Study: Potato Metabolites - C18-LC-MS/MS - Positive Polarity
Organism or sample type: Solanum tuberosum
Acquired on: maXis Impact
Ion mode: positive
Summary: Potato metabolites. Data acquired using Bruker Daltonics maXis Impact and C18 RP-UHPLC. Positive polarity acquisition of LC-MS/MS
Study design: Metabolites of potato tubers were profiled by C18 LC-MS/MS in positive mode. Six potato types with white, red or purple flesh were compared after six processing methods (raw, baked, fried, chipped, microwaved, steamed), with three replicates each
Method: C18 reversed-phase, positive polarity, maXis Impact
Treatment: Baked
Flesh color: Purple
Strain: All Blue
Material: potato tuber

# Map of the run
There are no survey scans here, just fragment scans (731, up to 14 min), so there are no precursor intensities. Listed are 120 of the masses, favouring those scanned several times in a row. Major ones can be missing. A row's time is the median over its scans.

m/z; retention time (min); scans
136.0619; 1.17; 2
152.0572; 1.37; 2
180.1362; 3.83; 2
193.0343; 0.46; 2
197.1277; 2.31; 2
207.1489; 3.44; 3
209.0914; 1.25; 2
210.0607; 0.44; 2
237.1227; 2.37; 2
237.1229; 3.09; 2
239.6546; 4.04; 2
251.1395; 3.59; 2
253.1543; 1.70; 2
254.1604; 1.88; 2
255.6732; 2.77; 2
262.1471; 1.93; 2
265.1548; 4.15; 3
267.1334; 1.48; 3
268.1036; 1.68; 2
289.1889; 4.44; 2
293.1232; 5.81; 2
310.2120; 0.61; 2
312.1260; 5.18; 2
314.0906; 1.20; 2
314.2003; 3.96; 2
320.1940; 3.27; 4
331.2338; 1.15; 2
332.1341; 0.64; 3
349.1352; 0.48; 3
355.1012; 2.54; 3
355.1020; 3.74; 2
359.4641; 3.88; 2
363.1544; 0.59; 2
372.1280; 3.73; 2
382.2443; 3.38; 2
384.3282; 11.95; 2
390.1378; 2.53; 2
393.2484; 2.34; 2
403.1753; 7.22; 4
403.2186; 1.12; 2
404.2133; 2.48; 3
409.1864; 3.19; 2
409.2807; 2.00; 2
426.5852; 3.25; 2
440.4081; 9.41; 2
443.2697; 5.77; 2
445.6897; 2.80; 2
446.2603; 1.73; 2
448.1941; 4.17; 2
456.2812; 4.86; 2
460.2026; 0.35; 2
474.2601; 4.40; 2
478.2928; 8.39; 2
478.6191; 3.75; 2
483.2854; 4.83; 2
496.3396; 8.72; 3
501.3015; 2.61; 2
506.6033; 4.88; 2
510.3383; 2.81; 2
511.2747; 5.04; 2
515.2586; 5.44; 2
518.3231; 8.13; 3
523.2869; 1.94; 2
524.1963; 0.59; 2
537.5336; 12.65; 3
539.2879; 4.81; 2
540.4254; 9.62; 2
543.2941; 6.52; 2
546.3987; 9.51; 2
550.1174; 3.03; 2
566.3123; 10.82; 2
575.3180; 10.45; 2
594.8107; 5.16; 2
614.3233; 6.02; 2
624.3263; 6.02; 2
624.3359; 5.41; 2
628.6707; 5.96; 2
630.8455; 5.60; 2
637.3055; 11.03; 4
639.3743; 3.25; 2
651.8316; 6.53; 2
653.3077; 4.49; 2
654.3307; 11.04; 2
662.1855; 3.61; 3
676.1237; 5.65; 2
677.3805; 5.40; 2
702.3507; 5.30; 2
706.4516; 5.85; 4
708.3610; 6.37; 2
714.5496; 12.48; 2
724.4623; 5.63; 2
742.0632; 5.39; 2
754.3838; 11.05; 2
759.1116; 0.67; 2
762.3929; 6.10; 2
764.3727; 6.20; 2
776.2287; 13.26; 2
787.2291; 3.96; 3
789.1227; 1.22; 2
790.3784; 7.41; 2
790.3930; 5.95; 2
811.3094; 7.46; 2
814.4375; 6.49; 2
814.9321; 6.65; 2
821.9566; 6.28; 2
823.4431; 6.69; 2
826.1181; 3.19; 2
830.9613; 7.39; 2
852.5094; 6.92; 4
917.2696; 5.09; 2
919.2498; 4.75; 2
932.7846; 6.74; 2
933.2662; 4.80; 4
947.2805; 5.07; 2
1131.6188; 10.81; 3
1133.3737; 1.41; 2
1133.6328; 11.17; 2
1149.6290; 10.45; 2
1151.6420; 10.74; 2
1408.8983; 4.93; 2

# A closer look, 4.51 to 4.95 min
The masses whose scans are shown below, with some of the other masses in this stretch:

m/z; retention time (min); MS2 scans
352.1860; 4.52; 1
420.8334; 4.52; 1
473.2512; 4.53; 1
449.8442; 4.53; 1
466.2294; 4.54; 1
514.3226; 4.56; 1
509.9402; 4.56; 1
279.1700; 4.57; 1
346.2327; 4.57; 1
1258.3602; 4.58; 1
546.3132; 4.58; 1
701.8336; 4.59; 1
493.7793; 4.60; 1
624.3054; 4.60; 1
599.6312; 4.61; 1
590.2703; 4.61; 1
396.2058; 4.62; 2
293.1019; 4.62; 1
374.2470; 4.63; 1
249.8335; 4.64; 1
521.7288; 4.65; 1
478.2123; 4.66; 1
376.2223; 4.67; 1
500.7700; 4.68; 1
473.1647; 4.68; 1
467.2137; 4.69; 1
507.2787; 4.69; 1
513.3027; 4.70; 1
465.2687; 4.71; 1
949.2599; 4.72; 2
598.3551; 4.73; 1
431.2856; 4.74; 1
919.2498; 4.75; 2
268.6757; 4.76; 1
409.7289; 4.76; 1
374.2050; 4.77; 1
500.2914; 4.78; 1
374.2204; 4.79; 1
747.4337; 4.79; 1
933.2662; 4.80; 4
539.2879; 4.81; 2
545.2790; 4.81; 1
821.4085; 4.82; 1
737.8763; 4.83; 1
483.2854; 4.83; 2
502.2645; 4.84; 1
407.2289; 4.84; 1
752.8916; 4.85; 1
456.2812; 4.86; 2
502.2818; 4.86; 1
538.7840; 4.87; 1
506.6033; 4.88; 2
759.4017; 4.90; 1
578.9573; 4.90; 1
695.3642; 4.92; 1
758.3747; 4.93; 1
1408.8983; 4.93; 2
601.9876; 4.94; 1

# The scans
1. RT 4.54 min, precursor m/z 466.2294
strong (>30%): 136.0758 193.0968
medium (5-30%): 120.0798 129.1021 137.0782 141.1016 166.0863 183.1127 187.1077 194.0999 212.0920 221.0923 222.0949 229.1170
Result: Fragment formulas: 229.1170 C10H17N2O4+, 221.0923 C11H13N2O3+, 193.0968 C10H13N2O2+, 187.1077 C8H15N2O3+, 166.0863 C9H12NO2+, 136.0758 C8H10NO+. C21H32N5O7+; most likely C21H31N5O7 as [M+H]+. No structure assigned. Likely class: Polypeptides.
Ranked candidates for C21H31N5O7 [M+H]+: CC(C)CC(NC(=O)C(CC(N)=O)NC(=O)C(Cc1ccc(O)cc1)NC(=O)CN)C(=O)O (in silico), p=0.08; CCC(C)C(NC(=O)C(CC(N)=O)NC(=O)C(Cc1ccc(O)cc1)NC(=O)CN)C(=O)O (in silico), p=0.03; other, p=0.89

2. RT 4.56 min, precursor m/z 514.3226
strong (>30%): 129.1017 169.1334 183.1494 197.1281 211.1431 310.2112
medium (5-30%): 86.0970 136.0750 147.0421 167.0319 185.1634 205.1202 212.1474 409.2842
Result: Low-mass fragments fit 86.0970 C5H12N+. Often a marker: 86.0970 (leucine or isoleucine immonium); isomers are possible. No confident formula. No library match.

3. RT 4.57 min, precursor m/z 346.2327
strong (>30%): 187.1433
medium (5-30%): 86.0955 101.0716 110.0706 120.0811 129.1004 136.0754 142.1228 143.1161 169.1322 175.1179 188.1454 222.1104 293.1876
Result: Assigned ions: 187.1433 C9H19N2O2+, 142.1228 C8H16NO+. C16H32N3O5+; most likely C16H31N3O5 as [M+H]+. No structure assigned. Likely class: Polypeptides.
Ranked candidates for C16H31N3O5 [M+H]+: Thr-Ile-Leu, CCC(C)C(NC(=O)C(N)C(C)O)C(=O)NC(CC(C)C)C(=O)O, p=0.10; Thr-Ile-Ile, CCC(C)C(NC(=O)C(NC(=O)C(N)C(C)O)C(C)CC)C(=O)O, p=0.08; Thr-Leu-Ile, CCC(C)C(NC(=O)C(CC(C)C)NC(=O)C(N)C(C)O)C(=O)O, p=0.05; Thr-Leu-Leu, CC(C)CC(NC(=O)C(CC(C)C)NC(=O)C(N)C(C)O)C(=O)O, p=0.04; other, p=0.73

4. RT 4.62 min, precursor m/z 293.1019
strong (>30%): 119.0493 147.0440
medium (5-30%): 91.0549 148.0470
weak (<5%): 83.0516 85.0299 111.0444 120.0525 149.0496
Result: Assigned ions: 147.0440 C9H7O2+, 119.0493 C8H7O+. Composition C15H17O6+; not identified further.

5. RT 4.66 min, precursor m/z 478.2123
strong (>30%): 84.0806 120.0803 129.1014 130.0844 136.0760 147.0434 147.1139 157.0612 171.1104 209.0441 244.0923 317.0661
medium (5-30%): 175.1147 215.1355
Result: Low-mass fragments fit 84.0806 C5H10N+. Often a marker: 84.0806 (lysine or pipecolate immonium); isomers are possible. No confident formula. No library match.

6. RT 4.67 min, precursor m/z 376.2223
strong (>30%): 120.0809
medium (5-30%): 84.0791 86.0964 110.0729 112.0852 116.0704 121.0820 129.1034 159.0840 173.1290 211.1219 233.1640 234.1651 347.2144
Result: Fragments: 233.1640 C14H21N2O+, 173.1290 C8H17N2O2+, 116.0704 C5H10NO2+, 86.0964 C5H12N+. Ion formula probably C20H30N3O4+.
Ranked candidates for C20H29N3O4 [M+H]+: Leu-Phe-Pro, CC(C)CC(N)C(=O)NC(Cc1ccccc1)C(=O)N1CCCC1C(=O)O, p=0.20; Ile-Phe-Pro, CCC(C)C(N)C(=O)NC(Cc1ccccc1)C(=O)N1CCCC1C(=O)O, p=0.08; Phe-Ile-Pro, CCC(C)C(NC(=O)C(N)Cc1ccccc1)C(=O)N1CCCC1C(=O)O, p=0.08; Phe-Leu-Pro, CC(C)CC(NC(=O)C(N)Cc1ccccc1)C(=O)N1CCCC1C(=O)O, p=0.05; other, p=0.59

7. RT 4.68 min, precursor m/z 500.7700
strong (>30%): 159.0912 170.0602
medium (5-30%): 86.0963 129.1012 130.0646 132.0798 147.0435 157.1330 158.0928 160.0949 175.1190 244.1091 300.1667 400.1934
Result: Low-mass fragments fit 86.0963 C5H12N+. No confident formula. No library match.

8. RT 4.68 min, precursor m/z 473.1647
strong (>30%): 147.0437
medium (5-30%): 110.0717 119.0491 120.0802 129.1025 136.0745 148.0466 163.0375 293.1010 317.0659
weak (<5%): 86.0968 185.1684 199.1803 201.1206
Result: Fragments: 293.1010 C15H17O6+, 163.0375 C9H7O3+, 147.0437 C9H7O2+, 119.0491 C8H7O+. C21H29O12+; most likely C21H28O12 as [M+H]+. No structure assigned.

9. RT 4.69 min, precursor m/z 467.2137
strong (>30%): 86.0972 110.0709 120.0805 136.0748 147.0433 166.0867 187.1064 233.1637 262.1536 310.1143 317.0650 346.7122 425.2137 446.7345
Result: C21H31N4O8+; most likely C21H30N4O8 as [M+H]+. No structure assigned. Likely class: Polypeptides. A better scan would help confirm this.
Ranked candidates for C21H30N4O8 [M+H]+: CC(C)C(NC(=O)C(N)CC(=O)O)C(=O)NC(CO)C(=O)NC(Cc1ccccc1)C(=O)O (in silico), p=0.15; other, p=0.85

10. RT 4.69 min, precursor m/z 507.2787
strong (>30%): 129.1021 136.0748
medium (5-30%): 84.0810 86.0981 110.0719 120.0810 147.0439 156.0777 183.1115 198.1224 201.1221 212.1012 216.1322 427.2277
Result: Low-mass fragments fit 84.0810 C5H10N+. Often a marker: 84.0810 (lysine or pipecolate immonium); isomers are possible. No confident formula. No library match.

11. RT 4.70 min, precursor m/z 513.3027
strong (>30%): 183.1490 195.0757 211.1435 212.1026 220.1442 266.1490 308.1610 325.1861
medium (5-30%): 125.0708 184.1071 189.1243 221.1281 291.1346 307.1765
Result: Fragments: 325.1861 C15H25N4O4+, 308.1610 C15H22N3O4+, 266.1490 C13H20N3O3+. C23H41N6O7+; most likely C23H40N6O7 as [M+H]+. No structure assigned. Likely class: Polypeptides.

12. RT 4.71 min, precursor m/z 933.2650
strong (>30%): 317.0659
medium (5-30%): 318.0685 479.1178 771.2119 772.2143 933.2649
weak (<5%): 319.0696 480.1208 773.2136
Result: Fragment formulas: 479.1178 C22H23O12+, 317.0659 C16H13O7+. [M]+ of Petunidin-3-coumaroyl rutinoside-5-glucoside (C43H49O23); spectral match. COc1cc(-c2[o+]c3cc(O)cc(OC4OC(CO)C(O)C(O)C4O)c3cc2OC2OC(COC3OC(C)C(OC(=O)C=Cc4ccc(O)cc4)C(O)C3O)C(O)C(O)C2O)cc(O)c1O Isomers are not excluded.

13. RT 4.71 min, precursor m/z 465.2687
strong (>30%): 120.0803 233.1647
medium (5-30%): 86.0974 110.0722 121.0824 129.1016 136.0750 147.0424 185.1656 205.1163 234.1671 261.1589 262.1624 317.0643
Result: Assigned product ions: 261.1589 C15H21N2O2+, 233.1647 C14H21N2O+. C23H37N4O6+; most likely C23H36N4O6 as [M+H]+. No structure assigned. Likely class: Polypeptides.

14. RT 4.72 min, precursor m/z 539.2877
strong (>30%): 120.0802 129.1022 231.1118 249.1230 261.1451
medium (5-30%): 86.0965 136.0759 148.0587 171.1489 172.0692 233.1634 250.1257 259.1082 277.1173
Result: Low-mass fragments fit 86.0965 C5H12N+. No confident formula. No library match.

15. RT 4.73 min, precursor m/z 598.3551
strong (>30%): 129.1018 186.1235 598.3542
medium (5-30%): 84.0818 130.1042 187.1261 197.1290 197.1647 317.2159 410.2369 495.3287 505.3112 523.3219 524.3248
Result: Assigned ions: 523.3219 C25H43N6O6+, 186.1235 C8H16N3O2+. C27H48N7O8+; most likely C27H47N7O8 as [M+H]+. No structure assigned. Likely class: Polypeptides.

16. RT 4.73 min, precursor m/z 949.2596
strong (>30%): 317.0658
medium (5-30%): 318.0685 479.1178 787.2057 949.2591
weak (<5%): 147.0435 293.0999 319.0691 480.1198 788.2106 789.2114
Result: Mass differences fit C6H10O5 to 787.2057. Fragment formulas: 787.2057 C37H39O19+, 479.1178 C22H23O12+, 317.0658 C16H13O7+. Tentatively COc1cc(-c2[o+]c3cc(O)cc(OC4OC(CO)C(O)C(O)C4O)c3cc2OC2OC(COC3OC(C)C(OC(=O)C=Cc4ccc(O)c(O)c4)C(O)C3O)C(O)C(O)C2O)cc(O)c1O or a related isomer (C43H49O24, [M]+). Likely class: Flavonoids.
Ranked candidates for C43H49O24 [M]+: COc1cc(-c2[o+]c3cc(O)cc(OC4OC(CO)C(O)C(O)C4O)c3cc2OC2OC(COC3OC(C)C(OC(=O)C=Cc4ccc(O)c(O)c4)C(O)C3O)C(O)C(O)C2O)cc(O)c1O, p=0.38; COc1cc(-c2[o+]c3cc(O)cc(OC4OC(CO)C(O)C(O)C4O)c3cc2OC2OC(COC3OC(C)C(O)C(O)C3O)C(O)C(OC(=O)C=Cc3ccc(O)c(O)c3)C2O)cc(O)c1O, p=0.06; other, p=0.56

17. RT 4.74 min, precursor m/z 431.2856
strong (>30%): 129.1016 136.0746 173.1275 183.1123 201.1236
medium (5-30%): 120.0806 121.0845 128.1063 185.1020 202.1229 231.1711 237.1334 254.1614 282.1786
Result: Assigned ions: 231.1711 C11H23N2O3+, 201.1236 C9H17N2O3+, 185.1020 C7H13N4O2+, 183.1123 C9H15N2O2+, 173.1275 C8H17N2O2+, 128.1063 C7H14NO+. C20H39N4O6+; most likely C20H38N4O6 as [M+H]+. No structure assigned.

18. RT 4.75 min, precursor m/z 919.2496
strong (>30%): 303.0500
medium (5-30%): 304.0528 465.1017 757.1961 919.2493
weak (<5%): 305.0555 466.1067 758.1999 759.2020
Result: Mass differences fit C6H10O5 to 757.1961. Tentatively Delphinidin-3-coumaroyl rutinoside-5-glucoside, CC1OC(OCC2OC(Oc3cc4c(OC5OC(CO)C(O)C(O)C5O)cc(O)cc4[o+]c3-c3cc(O)c(O)c(O)c3)C(O)C(O)C2O)C(O)C(O)C1OC(=O)C=Cc1ccc(O)cc1 or a related isomer (C42H47O23, [M]+). Likely class: Flavonoids.

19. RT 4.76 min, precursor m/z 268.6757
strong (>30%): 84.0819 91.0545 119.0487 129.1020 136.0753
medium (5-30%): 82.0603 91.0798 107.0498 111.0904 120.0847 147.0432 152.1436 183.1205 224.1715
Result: No confident formula. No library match.

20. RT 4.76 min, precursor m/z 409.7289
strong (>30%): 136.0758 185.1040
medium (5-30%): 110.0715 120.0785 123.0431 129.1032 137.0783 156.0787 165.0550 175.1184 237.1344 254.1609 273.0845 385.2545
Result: No confident formula. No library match.

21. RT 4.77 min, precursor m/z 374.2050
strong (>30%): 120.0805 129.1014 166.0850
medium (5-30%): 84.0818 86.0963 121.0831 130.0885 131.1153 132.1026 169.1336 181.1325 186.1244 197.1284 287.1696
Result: Ion formula probably C15H28N5O6+. The call may need more than this one scan.

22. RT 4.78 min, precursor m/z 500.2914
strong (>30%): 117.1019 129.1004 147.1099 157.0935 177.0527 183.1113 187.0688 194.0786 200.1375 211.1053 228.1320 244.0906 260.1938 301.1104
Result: Low-mass fragments fit 117.1019 C5H13N2O+. No confident formula. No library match.

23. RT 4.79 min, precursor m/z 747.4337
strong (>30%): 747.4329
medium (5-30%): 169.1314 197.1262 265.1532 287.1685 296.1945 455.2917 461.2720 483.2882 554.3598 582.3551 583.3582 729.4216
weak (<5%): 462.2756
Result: C36H59N8O9+; most likely C36H58N8O9 as [M+H]+. No structure assigned. Likely class: Carboxylic acids and derivatives.

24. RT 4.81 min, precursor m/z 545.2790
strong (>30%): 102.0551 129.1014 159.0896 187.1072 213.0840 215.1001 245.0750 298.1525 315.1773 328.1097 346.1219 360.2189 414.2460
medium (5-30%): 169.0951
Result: Low-mass fragments fit 102.0551 C4H8NO2+. No confident formula. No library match.

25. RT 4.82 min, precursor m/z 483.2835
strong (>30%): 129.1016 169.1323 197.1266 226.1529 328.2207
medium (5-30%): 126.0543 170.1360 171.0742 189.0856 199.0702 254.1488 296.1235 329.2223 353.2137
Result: No confident formula. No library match.

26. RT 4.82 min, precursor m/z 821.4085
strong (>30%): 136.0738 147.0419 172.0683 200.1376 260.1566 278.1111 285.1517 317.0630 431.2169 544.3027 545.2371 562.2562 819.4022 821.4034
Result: No confident formula. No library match.

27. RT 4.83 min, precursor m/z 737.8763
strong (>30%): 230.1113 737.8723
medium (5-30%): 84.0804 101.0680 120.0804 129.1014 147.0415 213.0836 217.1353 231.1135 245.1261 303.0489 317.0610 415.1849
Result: Low-mass fragments fit 84.0804 C5H10N+. No confident formula. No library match.

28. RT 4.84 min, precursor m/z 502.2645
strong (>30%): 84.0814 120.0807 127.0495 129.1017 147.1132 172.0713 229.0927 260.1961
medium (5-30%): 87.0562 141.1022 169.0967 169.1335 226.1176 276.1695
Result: Low-mass fragments fit 87.0562 C3H7N2O+, 84.0814 C5H10N+. Often a marker: 84.0814 (lysine or pipecolate immonium); isomers are possible. No confident formula. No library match.

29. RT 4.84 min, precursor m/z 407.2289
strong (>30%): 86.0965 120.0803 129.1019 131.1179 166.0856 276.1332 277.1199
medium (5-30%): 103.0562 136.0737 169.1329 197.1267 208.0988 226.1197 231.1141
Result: Assigned product ions: 276.1332 C14H18N3O3+, 231.1141 C13H15N2O2+, 169.1329 C9H17N2O+, 166.0856 C9H12NO2+, 131.1179 C6H15N2O+, 86.0965 C5H12N+. C20H31N4O5+; most likely C20H30N4O5 as [M+H]+. No structure assigned.
Ranked candidates for C20H30N4O5 [M+H]+: Leu-Gln-Phe, CC(C)CC(N)C(=O)NC(CCC(N)=O)C(=O)NC(Cc1ccccc1)C(=O)O, p=0.07; Ile-Gln-Phe, CCC(C)C(N)C(=O)NC(CCC(N)=O)C(=O)NC(Cc1ccccc1)C(=O)O, p=0.07; other, p=0.86

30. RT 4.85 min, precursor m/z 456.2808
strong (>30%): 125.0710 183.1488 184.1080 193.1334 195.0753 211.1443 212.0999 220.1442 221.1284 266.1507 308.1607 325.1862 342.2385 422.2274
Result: Assigned product ions: 308.1607 C15H22N3O4+, 266.1507 C13H20N3O3+, 221.1284 C12H17N2O2+, 183.1488 C10H19N2O+. C21H38N5O6+; most likely C21H37N5O6 as [M+H]+. No structure assigned.
Ranked candidates for C21H37N5O6 [M+H]+: CC(C)CC(NC(=O)C(CC(C)C)NC(=O)C1CCCN1C(=O)C(N)CC(N)=O)C(=O)O (in silico), p=0.06; CCC(C)C(NC(=O)C(CC(C)C)NC(=O)C1CCCN1C(=O)C(N)CC(N)=O)C(=O)O (in silico), p=0.04; CCC(C)C(NC(=O)C1CCCN1C(=O)C(N)CC(N)=O)C(=O)NC(CC(C)C)C(=O)O (in silico), p=0.03; other, p=0.87

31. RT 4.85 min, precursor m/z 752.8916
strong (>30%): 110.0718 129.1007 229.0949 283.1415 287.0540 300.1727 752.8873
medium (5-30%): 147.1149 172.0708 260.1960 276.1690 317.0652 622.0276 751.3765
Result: No confident formula. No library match.

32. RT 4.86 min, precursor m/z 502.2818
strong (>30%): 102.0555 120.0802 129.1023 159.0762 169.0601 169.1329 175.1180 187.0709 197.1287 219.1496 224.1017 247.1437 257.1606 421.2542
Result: Low-mass fragments fit 102.0555 C4H8NO2+. No confident formula. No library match.

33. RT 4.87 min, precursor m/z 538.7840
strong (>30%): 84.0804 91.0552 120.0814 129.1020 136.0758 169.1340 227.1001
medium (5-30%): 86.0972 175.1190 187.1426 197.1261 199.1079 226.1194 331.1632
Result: Low-mass fragments fit 91.0552 C7H7+, 86.0972 C5H12N+, 84.0804 C5H10N+. Often a marker: 91.0552 (benzyl or tropylium), 86.0972 (leucine or isoleucine immonium), 84.0804 (lysine or pipecolate immonium); isomers are possible. No confident formula. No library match.

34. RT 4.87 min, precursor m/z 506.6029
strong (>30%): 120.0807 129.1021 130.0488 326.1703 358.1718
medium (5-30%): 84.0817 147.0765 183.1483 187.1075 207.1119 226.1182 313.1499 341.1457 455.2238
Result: Low-mass fragments fit 84.0817 C5H10N+. Often a marker: 84.0817 (lysine or pipecolate immonium); isomers are possible. No confident formula. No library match.

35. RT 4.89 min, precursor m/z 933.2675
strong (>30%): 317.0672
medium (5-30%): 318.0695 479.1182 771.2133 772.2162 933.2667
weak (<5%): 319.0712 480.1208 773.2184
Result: Peaks explained: 479.1182 C22H23O12+, 317.0672 C16H13O7+. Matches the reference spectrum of Petunidin-3-coumaroyl rutinoside-5-glucoside. Formula C43H49O23, ion [M]+, structure c1cc(C=CC(=O)OC2C(C)OC(OCC3OC(Oc4cc5c(OC6OC(CO)C(O)C(O)C6O)cc(O)cc5[o+]c4-c4cc(O)c(O)c(OC)c4)C(O)C(O)C3O)C(O)C2O)ccc1O. Stereochemistry is not determined.

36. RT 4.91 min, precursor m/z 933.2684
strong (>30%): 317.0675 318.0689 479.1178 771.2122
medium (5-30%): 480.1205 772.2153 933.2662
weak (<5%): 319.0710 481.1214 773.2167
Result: Fragment formulas: 479.1178 C22H23O12+, 317.0675 C16H13O7+. [M]+ of Petunidin-3-coumaroyl rutinoside-5-glucoside (C43H49O23); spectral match. COc1cc(-c2[o+]c3cc(O)cc(OC4OC(CO)C(O)C(O)C4O)c3cc2OC2OC(COC3OC(C)C(OC(=O)C=Cc4ccc(O)cc4)C(O)C3O)C(O)C(O)C2O)cc(O)c1O Isomers are not excluded.

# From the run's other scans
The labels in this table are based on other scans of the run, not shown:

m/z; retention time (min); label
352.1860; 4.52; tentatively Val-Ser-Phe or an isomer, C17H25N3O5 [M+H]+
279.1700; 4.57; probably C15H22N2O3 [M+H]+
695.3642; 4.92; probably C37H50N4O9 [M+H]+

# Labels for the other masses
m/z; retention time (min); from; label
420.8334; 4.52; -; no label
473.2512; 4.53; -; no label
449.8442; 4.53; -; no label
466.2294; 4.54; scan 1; probably C21H31N5O7 [M+H]+
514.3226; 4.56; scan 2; no label
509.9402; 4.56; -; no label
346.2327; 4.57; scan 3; probably C16H31N3O5 [M+H]+
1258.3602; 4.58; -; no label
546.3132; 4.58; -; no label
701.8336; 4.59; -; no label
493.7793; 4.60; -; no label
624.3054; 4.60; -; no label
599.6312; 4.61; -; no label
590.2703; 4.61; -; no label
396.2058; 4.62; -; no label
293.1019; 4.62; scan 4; C15H17O6+
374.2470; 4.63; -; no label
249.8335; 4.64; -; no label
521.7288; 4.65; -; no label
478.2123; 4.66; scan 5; no label
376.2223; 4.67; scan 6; tentatively C20H30N3O4+
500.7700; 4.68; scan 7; no label
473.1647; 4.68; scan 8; probably C21H28O12 [M+H]+
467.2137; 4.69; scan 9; probably C21H30N4O8 [M+H]+
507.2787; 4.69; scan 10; no label
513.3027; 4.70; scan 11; probably C23H40N6O7 [M+H]+
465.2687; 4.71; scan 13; probably C23H36N4O6 [M+H]+
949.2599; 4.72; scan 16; tentatively COc1cc(-c2[o+]c3cc(O)cc(OC4OC(CO)C(O)C(O)C4O)c3cc2OC2OC(COC3OC(C)C(OC(=O)C=Cc4ccc(O)c(O)c4)C(O)C3O)C(O)C(O)C2O)cc(O)c1O or an isomer, C43H49O24 [M]+
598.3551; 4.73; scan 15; probably C27H47N7O8 [M+H]+
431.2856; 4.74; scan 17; probably C20H38N4O6 [M+H]+
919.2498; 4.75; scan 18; tentatively Delphinidin-3-coumaroyl rutinoside-5-glucoside or an isomer, C42H47O23 [M]+
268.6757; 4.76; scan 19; no label
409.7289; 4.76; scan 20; no label
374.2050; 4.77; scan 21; tentatively C15H28N5O6+
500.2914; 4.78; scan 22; no label
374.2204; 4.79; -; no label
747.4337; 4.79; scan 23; probably C36H58N8O9 [M+H]+
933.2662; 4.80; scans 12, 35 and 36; putatively Petunidin-3-coumaroyl rutinoside-5-glucoside or an isomer, C43H49O23 [M]+
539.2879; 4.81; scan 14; no label
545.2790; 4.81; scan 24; no label
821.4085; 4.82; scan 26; no label
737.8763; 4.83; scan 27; no label
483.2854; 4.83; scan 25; no label
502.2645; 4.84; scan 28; no label
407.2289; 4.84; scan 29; probably C20H30N4O5 [M+H]+
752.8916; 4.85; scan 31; no label
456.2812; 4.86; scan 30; probably C21H37N5O6 [M+H]+
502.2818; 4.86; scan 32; no label
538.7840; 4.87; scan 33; no label
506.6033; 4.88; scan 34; no label
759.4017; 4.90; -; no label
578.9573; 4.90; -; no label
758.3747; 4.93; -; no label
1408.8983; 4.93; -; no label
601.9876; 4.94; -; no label